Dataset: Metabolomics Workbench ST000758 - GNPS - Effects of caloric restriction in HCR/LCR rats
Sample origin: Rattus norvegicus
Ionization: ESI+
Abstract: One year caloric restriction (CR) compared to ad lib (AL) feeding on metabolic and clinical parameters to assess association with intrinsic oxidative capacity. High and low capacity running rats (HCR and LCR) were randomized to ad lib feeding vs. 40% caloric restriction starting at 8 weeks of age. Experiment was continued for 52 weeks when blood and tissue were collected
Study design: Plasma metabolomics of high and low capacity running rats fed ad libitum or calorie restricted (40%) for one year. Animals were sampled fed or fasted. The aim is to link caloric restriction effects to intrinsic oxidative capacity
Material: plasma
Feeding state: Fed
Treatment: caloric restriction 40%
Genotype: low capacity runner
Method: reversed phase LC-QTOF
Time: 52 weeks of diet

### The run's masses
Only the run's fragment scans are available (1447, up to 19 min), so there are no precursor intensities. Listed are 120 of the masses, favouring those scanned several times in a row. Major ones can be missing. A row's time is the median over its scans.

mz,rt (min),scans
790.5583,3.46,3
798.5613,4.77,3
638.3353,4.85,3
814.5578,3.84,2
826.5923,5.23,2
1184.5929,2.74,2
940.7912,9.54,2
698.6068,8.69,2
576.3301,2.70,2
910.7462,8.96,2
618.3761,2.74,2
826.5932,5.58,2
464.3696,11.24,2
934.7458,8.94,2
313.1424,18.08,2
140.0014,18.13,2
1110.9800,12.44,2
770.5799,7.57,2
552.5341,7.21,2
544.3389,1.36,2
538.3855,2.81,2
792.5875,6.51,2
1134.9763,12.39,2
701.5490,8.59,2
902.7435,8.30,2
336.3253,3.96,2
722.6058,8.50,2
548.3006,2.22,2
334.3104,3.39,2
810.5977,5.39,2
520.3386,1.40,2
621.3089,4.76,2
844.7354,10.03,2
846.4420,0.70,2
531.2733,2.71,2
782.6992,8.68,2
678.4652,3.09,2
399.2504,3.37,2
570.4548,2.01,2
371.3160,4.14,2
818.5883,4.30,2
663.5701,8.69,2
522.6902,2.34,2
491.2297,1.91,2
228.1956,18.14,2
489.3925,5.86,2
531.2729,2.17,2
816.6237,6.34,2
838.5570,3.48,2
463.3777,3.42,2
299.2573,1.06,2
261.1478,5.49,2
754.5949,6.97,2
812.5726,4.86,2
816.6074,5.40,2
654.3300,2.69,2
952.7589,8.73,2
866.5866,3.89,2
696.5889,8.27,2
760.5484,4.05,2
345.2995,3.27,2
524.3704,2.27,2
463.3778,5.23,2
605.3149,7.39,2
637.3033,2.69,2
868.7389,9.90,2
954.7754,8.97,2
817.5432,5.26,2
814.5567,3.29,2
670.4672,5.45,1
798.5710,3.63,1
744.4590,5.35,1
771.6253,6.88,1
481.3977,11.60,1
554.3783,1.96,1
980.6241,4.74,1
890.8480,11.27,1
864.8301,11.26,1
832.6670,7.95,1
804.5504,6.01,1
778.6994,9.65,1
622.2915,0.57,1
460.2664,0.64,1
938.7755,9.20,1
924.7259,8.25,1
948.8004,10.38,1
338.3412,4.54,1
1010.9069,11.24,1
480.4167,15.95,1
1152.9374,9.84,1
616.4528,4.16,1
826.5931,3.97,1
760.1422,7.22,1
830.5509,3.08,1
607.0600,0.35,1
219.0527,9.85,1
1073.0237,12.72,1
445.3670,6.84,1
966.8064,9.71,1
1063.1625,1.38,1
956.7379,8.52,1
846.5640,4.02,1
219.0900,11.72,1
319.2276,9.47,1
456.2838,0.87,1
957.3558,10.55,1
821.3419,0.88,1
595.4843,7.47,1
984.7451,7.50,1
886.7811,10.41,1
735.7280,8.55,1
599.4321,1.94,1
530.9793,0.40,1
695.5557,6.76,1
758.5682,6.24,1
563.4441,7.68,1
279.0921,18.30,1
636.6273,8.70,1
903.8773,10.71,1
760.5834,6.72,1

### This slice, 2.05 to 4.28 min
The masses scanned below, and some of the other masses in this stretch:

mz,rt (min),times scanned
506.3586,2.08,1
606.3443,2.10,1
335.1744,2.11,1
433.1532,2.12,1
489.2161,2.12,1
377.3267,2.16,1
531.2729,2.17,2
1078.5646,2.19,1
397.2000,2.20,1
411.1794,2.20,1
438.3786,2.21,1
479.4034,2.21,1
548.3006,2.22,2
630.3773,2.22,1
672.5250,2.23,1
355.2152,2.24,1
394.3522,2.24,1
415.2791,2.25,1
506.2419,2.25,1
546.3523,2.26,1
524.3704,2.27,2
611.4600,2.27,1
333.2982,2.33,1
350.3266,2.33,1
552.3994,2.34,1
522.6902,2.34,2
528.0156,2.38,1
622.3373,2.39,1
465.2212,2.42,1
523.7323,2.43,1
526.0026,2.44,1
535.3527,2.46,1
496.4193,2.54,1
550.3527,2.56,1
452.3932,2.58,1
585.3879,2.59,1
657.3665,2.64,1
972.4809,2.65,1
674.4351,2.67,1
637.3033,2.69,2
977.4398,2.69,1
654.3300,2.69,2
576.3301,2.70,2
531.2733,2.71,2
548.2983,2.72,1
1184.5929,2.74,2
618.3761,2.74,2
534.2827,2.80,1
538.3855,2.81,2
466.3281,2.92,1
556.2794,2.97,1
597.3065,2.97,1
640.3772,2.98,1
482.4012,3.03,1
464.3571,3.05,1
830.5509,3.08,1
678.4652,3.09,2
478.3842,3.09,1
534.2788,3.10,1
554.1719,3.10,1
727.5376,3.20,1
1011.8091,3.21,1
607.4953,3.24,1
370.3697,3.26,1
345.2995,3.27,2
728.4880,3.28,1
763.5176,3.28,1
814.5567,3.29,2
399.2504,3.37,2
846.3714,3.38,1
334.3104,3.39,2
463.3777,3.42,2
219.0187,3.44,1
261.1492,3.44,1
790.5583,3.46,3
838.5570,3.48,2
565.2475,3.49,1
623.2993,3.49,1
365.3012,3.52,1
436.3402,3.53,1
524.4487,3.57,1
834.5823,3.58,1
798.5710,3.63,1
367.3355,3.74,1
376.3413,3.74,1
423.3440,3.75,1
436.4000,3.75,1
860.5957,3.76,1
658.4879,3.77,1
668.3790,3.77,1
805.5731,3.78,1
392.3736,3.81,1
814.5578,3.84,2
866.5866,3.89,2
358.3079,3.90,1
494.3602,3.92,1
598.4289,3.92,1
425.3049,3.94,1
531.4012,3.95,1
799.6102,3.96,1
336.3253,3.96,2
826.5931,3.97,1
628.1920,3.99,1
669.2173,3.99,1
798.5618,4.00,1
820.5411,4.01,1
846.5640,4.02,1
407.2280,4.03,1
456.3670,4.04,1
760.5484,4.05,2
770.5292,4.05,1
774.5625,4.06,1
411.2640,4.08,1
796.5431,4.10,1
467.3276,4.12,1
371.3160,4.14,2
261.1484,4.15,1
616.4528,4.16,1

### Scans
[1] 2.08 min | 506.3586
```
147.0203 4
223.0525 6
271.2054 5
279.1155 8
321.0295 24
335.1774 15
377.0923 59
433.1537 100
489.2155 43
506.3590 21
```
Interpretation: Best ion formula, uncertain: C26H53NO6P+. Some main peaks are unassigned, so the spectrum may be mixed.

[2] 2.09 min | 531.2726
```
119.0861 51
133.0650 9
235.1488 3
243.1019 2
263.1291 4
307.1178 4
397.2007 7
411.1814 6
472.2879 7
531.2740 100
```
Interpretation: Best ion formula, uncertain: C33H39O6+. This ion alone may not settle the call.
Peak formulas, by exact mass:
119.0861 = C9H11+
133.0650 = C9H9O+
235.1488 = C18H19+
263.1291 = C15H19O4+
307.1178 = C16H19O6+
397.2007 = C24H29O5+ loss of C9H10O
411.1814 = C24H27O6+ loss of C9H12
531.2740 = C33H39O6+ precursor

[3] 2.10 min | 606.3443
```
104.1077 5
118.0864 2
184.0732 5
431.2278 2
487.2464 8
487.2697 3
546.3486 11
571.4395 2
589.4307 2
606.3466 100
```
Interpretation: By mass alone: 118.0864 C5H12NO2+, 104.1077 C5H14NO+. Often a marker: 104.1077 (choline); isomers are possible.

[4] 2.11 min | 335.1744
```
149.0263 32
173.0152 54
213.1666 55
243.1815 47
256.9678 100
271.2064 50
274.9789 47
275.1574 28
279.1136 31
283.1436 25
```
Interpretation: Mass differences fit C4H8 to 279.1136.

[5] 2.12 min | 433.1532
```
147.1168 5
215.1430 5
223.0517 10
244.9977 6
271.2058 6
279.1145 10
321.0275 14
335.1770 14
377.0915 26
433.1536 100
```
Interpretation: Mass differences fit C4H8 to 377.0915, H3PO4 to 335.1770. By mass alone: 147.1168 C11H15+.

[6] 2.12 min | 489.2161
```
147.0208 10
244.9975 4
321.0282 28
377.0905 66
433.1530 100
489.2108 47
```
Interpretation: Best ion formula, uncertain: C23H39O7P2+. This ion alone may not settle the call.
Peak formulas, by exact mass:
147.0208 = C5H8O3P+
321.0282 = C11H15O7P2+ loss of C12H24
377.0905 = C15H23O7P2+ loss of C8H16
433.1530 = C19H31O7P2+ loss of C4H8

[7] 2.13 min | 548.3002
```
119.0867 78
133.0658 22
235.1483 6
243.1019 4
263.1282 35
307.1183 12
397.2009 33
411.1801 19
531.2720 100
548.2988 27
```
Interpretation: Likely formula C33H38O6 ([M+NH4]+, ion C33H42NO6+).
Peak formulas, by exact mass:
119.0867 = C9H11+
133.0658 = C9H9O+
235.1483 = C18H19+
243.1019 = C15H15O3+
263.1282 = C15H19O4+
307.1183 = C16H19O6+
397.2009 = C24H29O5+ loss of C9H13NO
411.1801 = C24H27O6+ loss of C9H15N
531.2720 = C33H39O6+ loss of NH3
548.2988 = C33H42NO6+ precursor

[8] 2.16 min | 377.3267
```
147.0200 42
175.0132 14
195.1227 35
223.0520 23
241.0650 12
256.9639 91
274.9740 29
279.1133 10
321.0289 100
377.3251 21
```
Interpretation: Best ion formula, uncertain: C21H45O5+.

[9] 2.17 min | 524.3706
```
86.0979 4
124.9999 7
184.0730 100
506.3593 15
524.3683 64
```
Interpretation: [M+H]+ of LPC 18:0, C26H54NO7P; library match, given at the level the spectrum supports.
Peak formulas, by exact mass:
184.0730 = C5H15NO4P+
506.3593 = C26H53NO6P+ loss of H2O
524.3683 = C26H55NO7P+ precursor

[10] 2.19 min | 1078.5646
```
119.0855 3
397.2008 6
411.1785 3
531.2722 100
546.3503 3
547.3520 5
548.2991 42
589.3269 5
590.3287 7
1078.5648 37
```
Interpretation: Elutes with scan 7, and the two masses fit one molecule, C33H38O6, as [M+NH4]+ there and [2M+NH4]+ here. The ion is then C66H80NO12+.

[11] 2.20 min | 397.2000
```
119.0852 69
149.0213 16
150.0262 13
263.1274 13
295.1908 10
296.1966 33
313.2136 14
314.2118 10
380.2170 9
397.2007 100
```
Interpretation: Ion formula C24H29O5+; adduct and structure open. A better scan would help confirm this.

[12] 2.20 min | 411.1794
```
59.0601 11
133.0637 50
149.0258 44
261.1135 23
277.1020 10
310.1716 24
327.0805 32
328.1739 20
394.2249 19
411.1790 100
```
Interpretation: By mass alone: 59.0601 C2H7N2+.

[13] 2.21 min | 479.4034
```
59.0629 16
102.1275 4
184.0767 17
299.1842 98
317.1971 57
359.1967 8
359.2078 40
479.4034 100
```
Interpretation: Ion formula C25H55N2O6+; adduct and structure open. This ion alone may not settle the call. Some main peaks are unassigned, so the spectrum may be mixed.

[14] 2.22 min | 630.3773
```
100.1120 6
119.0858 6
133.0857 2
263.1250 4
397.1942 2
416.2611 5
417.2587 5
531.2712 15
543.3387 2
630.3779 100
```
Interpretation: By mass alone: 119.0858 C9H11+, 100.1120 C6H14N+.

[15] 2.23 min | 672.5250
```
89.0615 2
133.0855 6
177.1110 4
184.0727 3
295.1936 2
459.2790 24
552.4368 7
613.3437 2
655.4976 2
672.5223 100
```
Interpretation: Likely formula C34H70O11 ([M+NH4]+, ion C34H74NO11+).
Peak formulas, by exact mass:
133.0855 = C6H13O3+
295.1936 = C20H25NO+•
459.2790 = C20H43O11+
552.4368 = C33H60O6+•
655.4976 = C34H71O11+ loss of NH3
672.5223 = C34H74NO11+ precursor
Structure candidates for C34H70O11 [M+NH4]+, most likely first:
CCCCCCCCCCCCCCOCCOCCOCCOCCOCCOCCOCCOCCOCCOCCO (0.35)
CCCCCCCCCCCCC(C)OCCOCCOCCOCCOCCOCCOCCOCCOCCOCCO (in silico) (0.05)
none of these (0.60)

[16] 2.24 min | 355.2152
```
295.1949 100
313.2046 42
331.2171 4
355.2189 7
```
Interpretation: Candidate ion formulas, none certain: C17H31N4O2S+, score 0.30. Mass differences fit C2H2O to 313.2046, C2H4O2 to 295.1949.

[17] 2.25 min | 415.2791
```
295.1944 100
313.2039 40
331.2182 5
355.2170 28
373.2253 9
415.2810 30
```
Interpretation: Best ion formula, uncertain: C21H44KO5+. This ion alone may not settle the call. Some main peaks are unassigned, so the spectrum may be mixed.

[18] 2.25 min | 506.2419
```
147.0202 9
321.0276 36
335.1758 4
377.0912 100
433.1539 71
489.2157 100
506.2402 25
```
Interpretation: Likely formula C23H38O7P2 ([M+NH4]+, ion C23H42NO7P2+).
Peak formulas, by exact mass:
147.0202 = C5H8O3P+
321.0276 = C11H15O7P2+ loss of C12H27N
377.0912 = C15H23O7P2+ loss of C8H19N
433.1539 = C19H31O7P2+ loss of C4H11N
489.2157 = C23H39O7P2+ loss of NH3
506.2402 = C23H42NO7P2+ precursor
Structure candidates for C23H38O7P2 [M+NH4]+, most likely first:
CC(C)(C)c1cc(C(C)(C)C)c(OP2OCC3(CO2)COP(=O)(O)OC3)c(C(C)(C)C)c1 (in silico) (0.18)
none of these (0.82)

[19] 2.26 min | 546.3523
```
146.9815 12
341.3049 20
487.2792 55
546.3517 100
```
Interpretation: Comes out with scan 9, and together they fit one molecule, C26H54NO7P, as [M+H]+ there and [M+Na]+ here. Likely the lipid LPC 18:0 (C26H54NO7P, [M+Na]+).
Peak formulas, by exact mass:
146.9815 = C2H5NaO4P+
341.3049 = C21H41O3+
487.2792 = C23H45NaO7P+ loss of C3H9N
546.3517 = C26H54NNaO7P+ precursor

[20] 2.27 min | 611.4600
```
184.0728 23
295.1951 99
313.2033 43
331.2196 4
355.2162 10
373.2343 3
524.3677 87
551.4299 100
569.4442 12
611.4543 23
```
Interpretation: Candidate ion formulas, none certain: C34H63N2O7+, score 0.09.

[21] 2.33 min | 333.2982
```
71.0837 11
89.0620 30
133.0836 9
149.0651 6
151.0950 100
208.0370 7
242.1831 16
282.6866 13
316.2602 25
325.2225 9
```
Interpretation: Ion formula C19H41O4+; adduct and structure open. A better scan would help confirm this.

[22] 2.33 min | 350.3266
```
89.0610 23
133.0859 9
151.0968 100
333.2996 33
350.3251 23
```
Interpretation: [M+NH4]+ of C19H40O4; a weak lead is 2-[2-(2-tridecoxyethoxy)ethoxy]ethanol, CCCCCCCCCCCCCOCCOCCOCCO or something close to it. Likely class: Organooxygen compounds.
Peak formulas, by exact mass:
151.0968 = C6H15O4+ loss of C13H29N
333.2996 = C19H41O4+ loss of NH3
350.3251 = C19H44NO4+ precursor

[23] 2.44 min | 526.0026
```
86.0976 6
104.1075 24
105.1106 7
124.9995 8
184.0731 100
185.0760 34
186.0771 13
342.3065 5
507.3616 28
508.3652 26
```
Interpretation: By mass alone: 104.1075 C5H14NO+, 86.0976 C5H12N+. Often a marker: 104.1075 (choline); isomers are possible.

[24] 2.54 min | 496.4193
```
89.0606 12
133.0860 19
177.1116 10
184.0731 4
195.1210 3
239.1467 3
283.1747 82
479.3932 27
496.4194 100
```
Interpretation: Likely formula C26H54O7 ([M+NH4]+, ion C26H58NO7+).
Peak formulas, by exact mass:
283.1747 = C12H27O7+
479.3932 = C26H55O7+ loss of NH3
496.4194 = C26H58NO7+ precursor

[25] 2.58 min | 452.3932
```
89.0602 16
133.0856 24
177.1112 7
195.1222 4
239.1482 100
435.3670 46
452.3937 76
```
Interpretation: Likely formula C24H50O6 ([M+NH4]+, ion C24H54NO6+). Likely class: Organooxygen compounds.
Peak formulas, by exact mass:
239.1482 = C10H23O6+
435.3670 = C24H51O6+ loss of NH3
452.3937 = C24H54NO6+ precursor
Structure candidates for C24H50O6 [M+NH4]+, most likely first:
CCCCCCCCCCCCCCOCCOCCOCCOCCOCCO (0.43)
CCCCCCCCCCCCC(C)OCCOCCOCCOCCOCCO (in silico) (0.05)
none of these (0.52)

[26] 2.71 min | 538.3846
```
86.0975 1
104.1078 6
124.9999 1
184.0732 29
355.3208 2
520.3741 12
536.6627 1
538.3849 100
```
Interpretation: LPC 19:0, C27H56NO7P, [M+H]+; lysophosphatidylcholine by its class-specific fragments.
Peak formulas, by exact mass:
86.0975 = C5H12N+
104.1078 = C5H14NO+
124.9999 = C2H6O4P+
184.0732 = C5H15NO4P+
355.3208 = C22H43O3+ loss of C5H14NO4P
520.3741 = C27H55NO6P+ loss of H2O
538.3849 = C27H57NO7P+ precursor

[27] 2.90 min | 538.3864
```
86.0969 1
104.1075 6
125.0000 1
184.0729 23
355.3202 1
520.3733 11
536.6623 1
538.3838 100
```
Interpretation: lysophosphatidylcholine; LPC 19:0; C27H56NO7P; [M+H]+.
Peak formulas, by exact mass:
104.1075 = C5H14NO+
125.0000 = C2H6O4P+
184.0729 = C5H15NO4P+
355.3202 = C22H43O3+ loss of C5H14NO4P
520.3733 = C27H55NO6P+ loss of H2O
538.3838 = C27H57NO7P+ precursor

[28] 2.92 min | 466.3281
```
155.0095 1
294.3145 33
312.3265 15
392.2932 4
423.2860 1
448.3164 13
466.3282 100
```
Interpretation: Likely formula C23H48NO6P ([M+H]+, ion C23H49NO6P+).
Peak formulas, by exact mass:
294.3145 = C20H40N+ loss of C3H9O6P
312.3265 = C20H42NO+ loss of C3H7O5P
392.2932 = C20H43NO4P+ loss of C3H6O2
448.3164 = C23H47NO5P+ loss of H2O
466.3282 = C23H49NO6P+ precursor

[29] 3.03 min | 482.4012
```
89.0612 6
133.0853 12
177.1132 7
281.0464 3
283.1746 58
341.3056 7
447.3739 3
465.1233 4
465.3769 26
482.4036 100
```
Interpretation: Likely formula C25H52O7 ([M+NH4]+, ion C25H56NO7+).
Peak formulas, by exact mass:
283.1746 = C12H27O7+ loss of C13H29N
465.3769 = C25H53O7+ loss of NH3
482.4036 = C25H56NO7+ precursor
Structure candidates for C25H52O7 [M+NH4]+, most likely first:
CCCCCCCCCCCCCOCCOCCOCCOCCOCCOCCO (0.22)
CCCCCCCCCCCC(C)OCCOCCOCCOCCOCCOCCO (in silico) (0.10)
none of these (0.68)

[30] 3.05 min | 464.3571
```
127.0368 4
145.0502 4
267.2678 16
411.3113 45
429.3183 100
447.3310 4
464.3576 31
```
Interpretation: Ion formula C24H50NO7+; adduct and structure open. A better scan would help confirm this.

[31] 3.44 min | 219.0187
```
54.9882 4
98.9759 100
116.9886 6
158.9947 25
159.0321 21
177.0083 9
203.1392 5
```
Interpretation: Likely metal adduct ion.

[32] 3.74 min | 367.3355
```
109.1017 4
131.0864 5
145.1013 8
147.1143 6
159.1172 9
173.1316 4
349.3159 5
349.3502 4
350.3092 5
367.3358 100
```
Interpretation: Best ion formula, uncertain: C27H43+.

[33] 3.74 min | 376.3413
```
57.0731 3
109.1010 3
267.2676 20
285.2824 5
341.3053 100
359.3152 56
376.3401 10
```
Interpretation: Likely formula C21H42O4 ([M+NH4]+, ion C21H46NO4+).
Peak formulas, by exact mass:
267.2676 = C18H35O+
341.3053 = C21H41O3+ loss of H2O + NH3
359.3152 = C21H43O4+ loss of NH3
376.3401 = C21H46NO4+ precursor

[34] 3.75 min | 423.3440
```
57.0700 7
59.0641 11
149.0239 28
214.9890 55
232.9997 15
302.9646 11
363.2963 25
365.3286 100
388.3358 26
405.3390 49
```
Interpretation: Ion formula C24H48NaO4+; adduct and structure open. This ion alone may not settle the call.

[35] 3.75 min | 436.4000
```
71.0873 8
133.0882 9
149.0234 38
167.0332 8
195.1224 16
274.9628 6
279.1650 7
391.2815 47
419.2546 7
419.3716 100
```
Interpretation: Likely formula C24H50O5 ([M+NH4]+, ion C24H54NO5+). Likely class: Organooxygen compounds.
Peak formulas, by exact mass:
195.1224 = C8H19O5+
419.3716 = C24H51O5+ loss of NH3
Structure candidates for C24H50O5 [M+NH4]+, most likely first:
2-[2-[2-(2-hexadecoxyethoxy)ethoxy]ethoxy]ethanol, CCCCCCCCCCCCCCCCOCCOCCOCCOCCO (0.38)
none of these (0.62)

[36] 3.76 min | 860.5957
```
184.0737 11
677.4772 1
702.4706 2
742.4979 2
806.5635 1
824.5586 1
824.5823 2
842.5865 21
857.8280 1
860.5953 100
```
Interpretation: Best ion formula, uncertain: C46H87NO11P+.
Peak formulas, by exact mass:
184.0737 = C5H15NO4P+
677.4772 = C36H70O9P+ loss of C10H17NO2
702.4706 = C37H69NO9P+ loss of C9H18O2
742.4979 = C40H73NO9P+ loss of C6H14O2
824.5823 = C46H83NO9P+ loss of 2 H2O
842.5865 = C46H85NO10P+ loss of H2O
860.5953 = C46H87NO11P+ precursor

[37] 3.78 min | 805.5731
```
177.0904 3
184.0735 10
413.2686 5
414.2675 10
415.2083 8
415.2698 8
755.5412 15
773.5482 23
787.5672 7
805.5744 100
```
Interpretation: Mass differences fit H2O to 787.5672, CH4O to 773.5482.

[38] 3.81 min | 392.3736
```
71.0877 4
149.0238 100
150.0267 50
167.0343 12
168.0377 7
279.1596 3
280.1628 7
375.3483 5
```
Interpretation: Best ion formula, uncertain: C22H50NO4+. This spectrum alone may not be enough to confirm it.

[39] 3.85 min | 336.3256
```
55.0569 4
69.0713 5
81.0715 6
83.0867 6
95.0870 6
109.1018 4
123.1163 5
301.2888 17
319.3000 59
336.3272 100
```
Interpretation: Ion formula C22H42NO+; adduct and structure open.
Peak formulas, by exact mass:
83.0867 = C6H11+
109.1018 = C8H13+
123.1163 = C9H15+
301.2888 = C22H37+ loss of H2O + NH3
319.3000 = C22H39O+ loss of NH3
336.3272 = C22H42NO+ precursor

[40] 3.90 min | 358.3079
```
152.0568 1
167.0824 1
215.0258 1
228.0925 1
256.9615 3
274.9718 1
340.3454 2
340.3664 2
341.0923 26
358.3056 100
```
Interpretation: Ion formula C22H41NNaO+; adduct and structure open. This ion alone may not settle the call.

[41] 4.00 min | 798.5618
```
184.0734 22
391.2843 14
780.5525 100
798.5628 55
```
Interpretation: Likely formula C44H80NO9P ([M+H]+, ion C44H81NO9P+).
Peak formulas, by exact mass:
184.0734 = C5H15NO4P+
391.2843 = C24H39O4+
780.5525 = C44H79NO8P+ loss of H2O
798.5628 = C44H81NO9P+ precursor

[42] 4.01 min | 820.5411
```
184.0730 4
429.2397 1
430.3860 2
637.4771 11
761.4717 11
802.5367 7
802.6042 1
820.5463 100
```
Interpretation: Elutes with scan 41, and together they fit one molecule, C44H80NO9P, as [M+H]+ there and [M+Na]+ here. Likely the lipid PC 36:4;O (C44H80NO9P, [M+Na]+).
Peak formulas, by exact mass:
761.4717 = C41H71NaO9P+ loss of C3H9N
802.5367 = C44H78NNaO8P+ loss of H2O
820.5463 = C44H80NNaO9P+ precursor

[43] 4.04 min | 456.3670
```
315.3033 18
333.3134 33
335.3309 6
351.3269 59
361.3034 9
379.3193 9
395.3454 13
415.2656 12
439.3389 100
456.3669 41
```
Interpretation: Ion formula C26H50NO5+; adduct and structure open. A better scan would help confirm this.

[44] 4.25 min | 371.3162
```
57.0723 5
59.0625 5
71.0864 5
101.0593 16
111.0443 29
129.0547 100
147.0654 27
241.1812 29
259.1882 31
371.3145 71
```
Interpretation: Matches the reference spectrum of Di(2-ethylhexyl) adipate. Formula C22H42O4, ion [M+H]+, structure O(CC(CC)CCCC)C(=O)CCCCC(=O)OCC(CC)CCCC.
Peak formulas, by exact mass:
71.0864 = C5H11+
101.0593 = C5H9O2+
111.0443 = C6H7O2+
129.0547 = C6H9O3+
147.0654 = C6H11O4+
241.1812 = C14H25O3+ (piece *C(=O)CCCCC(=O)OCC(CC)CCCC)
371.3145 = C22H43O4+ precursor

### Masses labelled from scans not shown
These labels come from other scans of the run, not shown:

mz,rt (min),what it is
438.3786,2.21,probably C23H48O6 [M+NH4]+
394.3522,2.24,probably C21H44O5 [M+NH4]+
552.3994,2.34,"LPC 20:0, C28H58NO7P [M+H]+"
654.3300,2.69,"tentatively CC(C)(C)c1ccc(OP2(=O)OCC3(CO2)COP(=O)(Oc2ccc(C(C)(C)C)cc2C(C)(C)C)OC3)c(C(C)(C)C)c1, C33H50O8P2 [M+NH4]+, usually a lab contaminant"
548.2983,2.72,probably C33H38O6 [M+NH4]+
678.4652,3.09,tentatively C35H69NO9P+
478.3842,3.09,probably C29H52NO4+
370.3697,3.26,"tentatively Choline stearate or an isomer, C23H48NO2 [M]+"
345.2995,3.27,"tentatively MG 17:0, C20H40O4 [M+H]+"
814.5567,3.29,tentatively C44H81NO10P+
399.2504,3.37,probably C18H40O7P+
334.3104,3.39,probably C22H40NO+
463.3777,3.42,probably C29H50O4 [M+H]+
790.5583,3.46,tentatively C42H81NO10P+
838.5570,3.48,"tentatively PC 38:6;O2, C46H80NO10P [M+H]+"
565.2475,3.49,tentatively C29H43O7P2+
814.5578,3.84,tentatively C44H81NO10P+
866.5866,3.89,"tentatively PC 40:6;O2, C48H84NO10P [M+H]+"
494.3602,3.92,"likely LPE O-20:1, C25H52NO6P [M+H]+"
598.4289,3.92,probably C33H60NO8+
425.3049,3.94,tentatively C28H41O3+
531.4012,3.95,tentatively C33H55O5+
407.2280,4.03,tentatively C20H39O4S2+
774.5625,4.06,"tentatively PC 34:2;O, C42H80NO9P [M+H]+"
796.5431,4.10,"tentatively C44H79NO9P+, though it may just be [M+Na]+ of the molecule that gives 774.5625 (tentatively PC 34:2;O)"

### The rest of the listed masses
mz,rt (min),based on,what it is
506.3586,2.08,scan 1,tentatively C26H53NO6P+ (the spectrum may be mixed)
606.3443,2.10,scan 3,unlabelled
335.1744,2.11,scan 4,unlabelled
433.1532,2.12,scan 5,unlabelled
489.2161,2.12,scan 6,tentatively C23H39O7P2+
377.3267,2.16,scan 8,tentatively C21H45O5+
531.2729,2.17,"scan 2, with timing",probably [M+H]+ of the molecule that gives 548.3006 (C33H38O6)
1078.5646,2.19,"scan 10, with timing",probably [2M+NH4]+ of the molecule that gives 548.3006 (C33H38O6)
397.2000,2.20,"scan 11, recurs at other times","probably C24H29O5+ (perhaps background, or a peak's tail)"
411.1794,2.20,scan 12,unlabelled
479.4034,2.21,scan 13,probably C25H55N2O6+ (the spectrum may be mixed)
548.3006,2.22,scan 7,probably C33H38O6 [M+NH4]+
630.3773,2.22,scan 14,unlabelled
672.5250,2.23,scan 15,probably C34H70O11 [M+NH4]+
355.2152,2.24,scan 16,unlabelled
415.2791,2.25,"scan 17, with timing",probably [M+K]+ of the molecule that gives 394.3522 (C21H44O5)
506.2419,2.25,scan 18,probably C23H38O7P2 [M+NH4]+
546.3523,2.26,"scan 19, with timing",probably [M+Na]+ of the molecule that gives 524.3704 (putatively LPC 18:0)
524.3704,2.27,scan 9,"putatively LPC 18:0, C26H54NO7P [M+H]+"
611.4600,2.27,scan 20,unlabelled
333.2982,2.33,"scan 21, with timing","probably [M+H]+ of the molecule that gives 350.3266 (tentatively 2-[2-(2-tridecoxyethoxy)ethoxy]ethanol or an isomer), usually a lab contaminant"
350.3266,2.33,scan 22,"tentatively 2-[2-(2-tridecoxyethoxy)ethoxy]ethanol or an isomer, C19H40O4 [M+NH4]+, usually a lab contaminant"
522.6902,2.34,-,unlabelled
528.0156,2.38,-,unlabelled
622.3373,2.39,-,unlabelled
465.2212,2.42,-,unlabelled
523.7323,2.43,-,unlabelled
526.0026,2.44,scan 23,unlabelled
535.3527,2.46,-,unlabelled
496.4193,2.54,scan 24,"probably C26H54O7 [M+NH4]+, in a PEG-type series, so probably a contaminant"
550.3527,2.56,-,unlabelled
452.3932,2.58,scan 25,"probably C24H50O6 [M+NH4]+, in a PEG-type series, so probably a contaminant"
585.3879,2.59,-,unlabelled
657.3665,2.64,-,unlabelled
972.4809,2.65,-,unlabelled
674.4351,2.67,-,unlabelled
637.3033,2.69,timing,"probably [M+H]+ of the molecule that gives 654.3300 (C33H50O8P2), usually a lab contaminant"
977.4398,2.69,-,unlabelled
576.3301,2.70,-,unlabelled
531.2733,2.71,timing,probably [M+H]+ of the molecule that gives 548.2983 (C33H38O6)
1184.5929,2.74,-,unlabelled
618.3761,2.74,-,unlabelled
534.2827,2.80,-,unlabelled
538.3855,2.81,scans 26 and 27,"LPC 19:0, C27H56NO7P [M+H]+"
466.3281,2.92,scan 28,probably C23H48NO6P [M+H]+
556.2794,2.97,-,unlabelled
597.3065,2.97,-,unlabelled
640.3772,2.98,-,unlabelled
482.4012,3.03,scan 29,probably C25H52O7 [M+NH4]+
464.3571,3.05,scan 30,probably C24H50NO7+
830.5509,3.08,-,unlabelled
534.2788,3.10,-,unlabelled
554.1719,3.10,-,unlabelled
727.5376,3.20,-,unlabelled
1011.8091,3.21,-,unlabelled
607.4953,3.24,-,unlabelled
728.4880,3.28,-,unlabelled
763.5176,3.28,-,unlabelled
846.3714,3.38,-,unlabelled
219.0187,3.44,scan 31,probably a metal adduct ion
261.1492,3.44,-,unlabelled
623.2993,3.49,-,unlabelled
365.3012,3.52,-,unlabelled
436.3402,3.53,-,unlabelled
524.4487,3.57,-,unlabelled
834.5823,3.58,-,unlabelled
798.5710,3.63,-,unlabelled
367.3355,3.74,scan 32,tentatively C27H43+
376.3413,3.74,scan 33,probably C21H42O4 [M+NH4]+
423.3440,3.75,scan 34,probably C24H48NaO4+
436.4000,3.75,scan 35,probably C24H50O5 [M+NH4]+
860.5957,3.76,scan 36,tentatively C46H87NO11P+
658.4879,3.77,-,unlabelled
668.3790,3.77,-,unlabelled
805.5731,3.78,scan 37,unlabelled
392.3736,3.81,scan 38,tentatively C22H50NO4+
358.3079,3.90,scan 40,probably C22H41NNaO+
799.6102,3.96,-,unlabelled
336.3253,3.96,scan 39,C22H42NO+
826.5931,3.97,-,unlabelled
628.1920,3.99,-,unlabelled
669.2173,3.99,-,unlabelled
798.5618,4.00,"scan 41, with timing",probably [M+H]+ of the molecule that gives 820.5411 (likely PC 36:4;O)
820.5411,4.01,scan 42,"likely PC 36:4;O, C44H80NO9P [M+Na]+"
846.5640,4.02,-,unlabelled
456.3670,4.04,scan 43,probably C26H50NO5+
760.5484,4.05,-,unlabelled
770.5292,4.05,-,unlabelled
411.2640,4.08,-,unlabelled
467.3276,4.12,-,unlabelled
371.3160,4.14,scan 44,"putatively Di(2-ethylhexyl) adipate, C22H42O4 [M+H]+, usually a lab contaminant"
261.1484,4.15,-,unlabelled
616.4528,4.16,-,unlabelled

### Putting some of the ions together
- At 2.22 min, 3 masses probably come from one molecule, C33H38O6: 548.3006 [M+NH4]+, 531.2729 [M+H]+ and 1078.5646 [2M+NH4]+.
- At 2.24 min, 2 masses probably come from one molecule, C21H44O5: 394.3522 [M+NH4]+ and 415.2791 [M+K]+.
- At 2.27 min, 2 masses probably come from one molecule, putatively LPC 18:0 (C26H54NO7P): 524.3704 [M+H]+ and 546.3523 [M+Na]+.
- At 2.33 min, 2 masses probably come from one molecule, tentatively 2-[2-(2-tridecoxyethoxy)ethoxy]ethanol or an isomer (C19H40O4), usually a lab contaminant: 350.3266 [M+NH4]+ and 333.2982 [M+H]+.
- At 2.69 min, 2 masses probably come from one molecule, tentatively CC(C)(C)c1ccc(OP2(=O)OCC3(CO2)COP(=O)(Oc2ccc(C(C)(C)C)cc2C(C)(C)C)OC3)c(C(C)(C)C)c1 (C33H50O8P2), usually a lab contaminant: 654.3300 [M+NH4]+ and 637.3033 [M+H]+.
- At 2.72 min, 2 masses probably come from one molecule, C33H38O6: 548.2983 [M+NH4]+ and 531.2733 [M+H]+.
- At 4.01 min, 2 masses probably come from one molecule, likely PC 36:4;O (C44H80NO9P): 820.5411 [M+Na]+ and 798.5618 [M+H]+.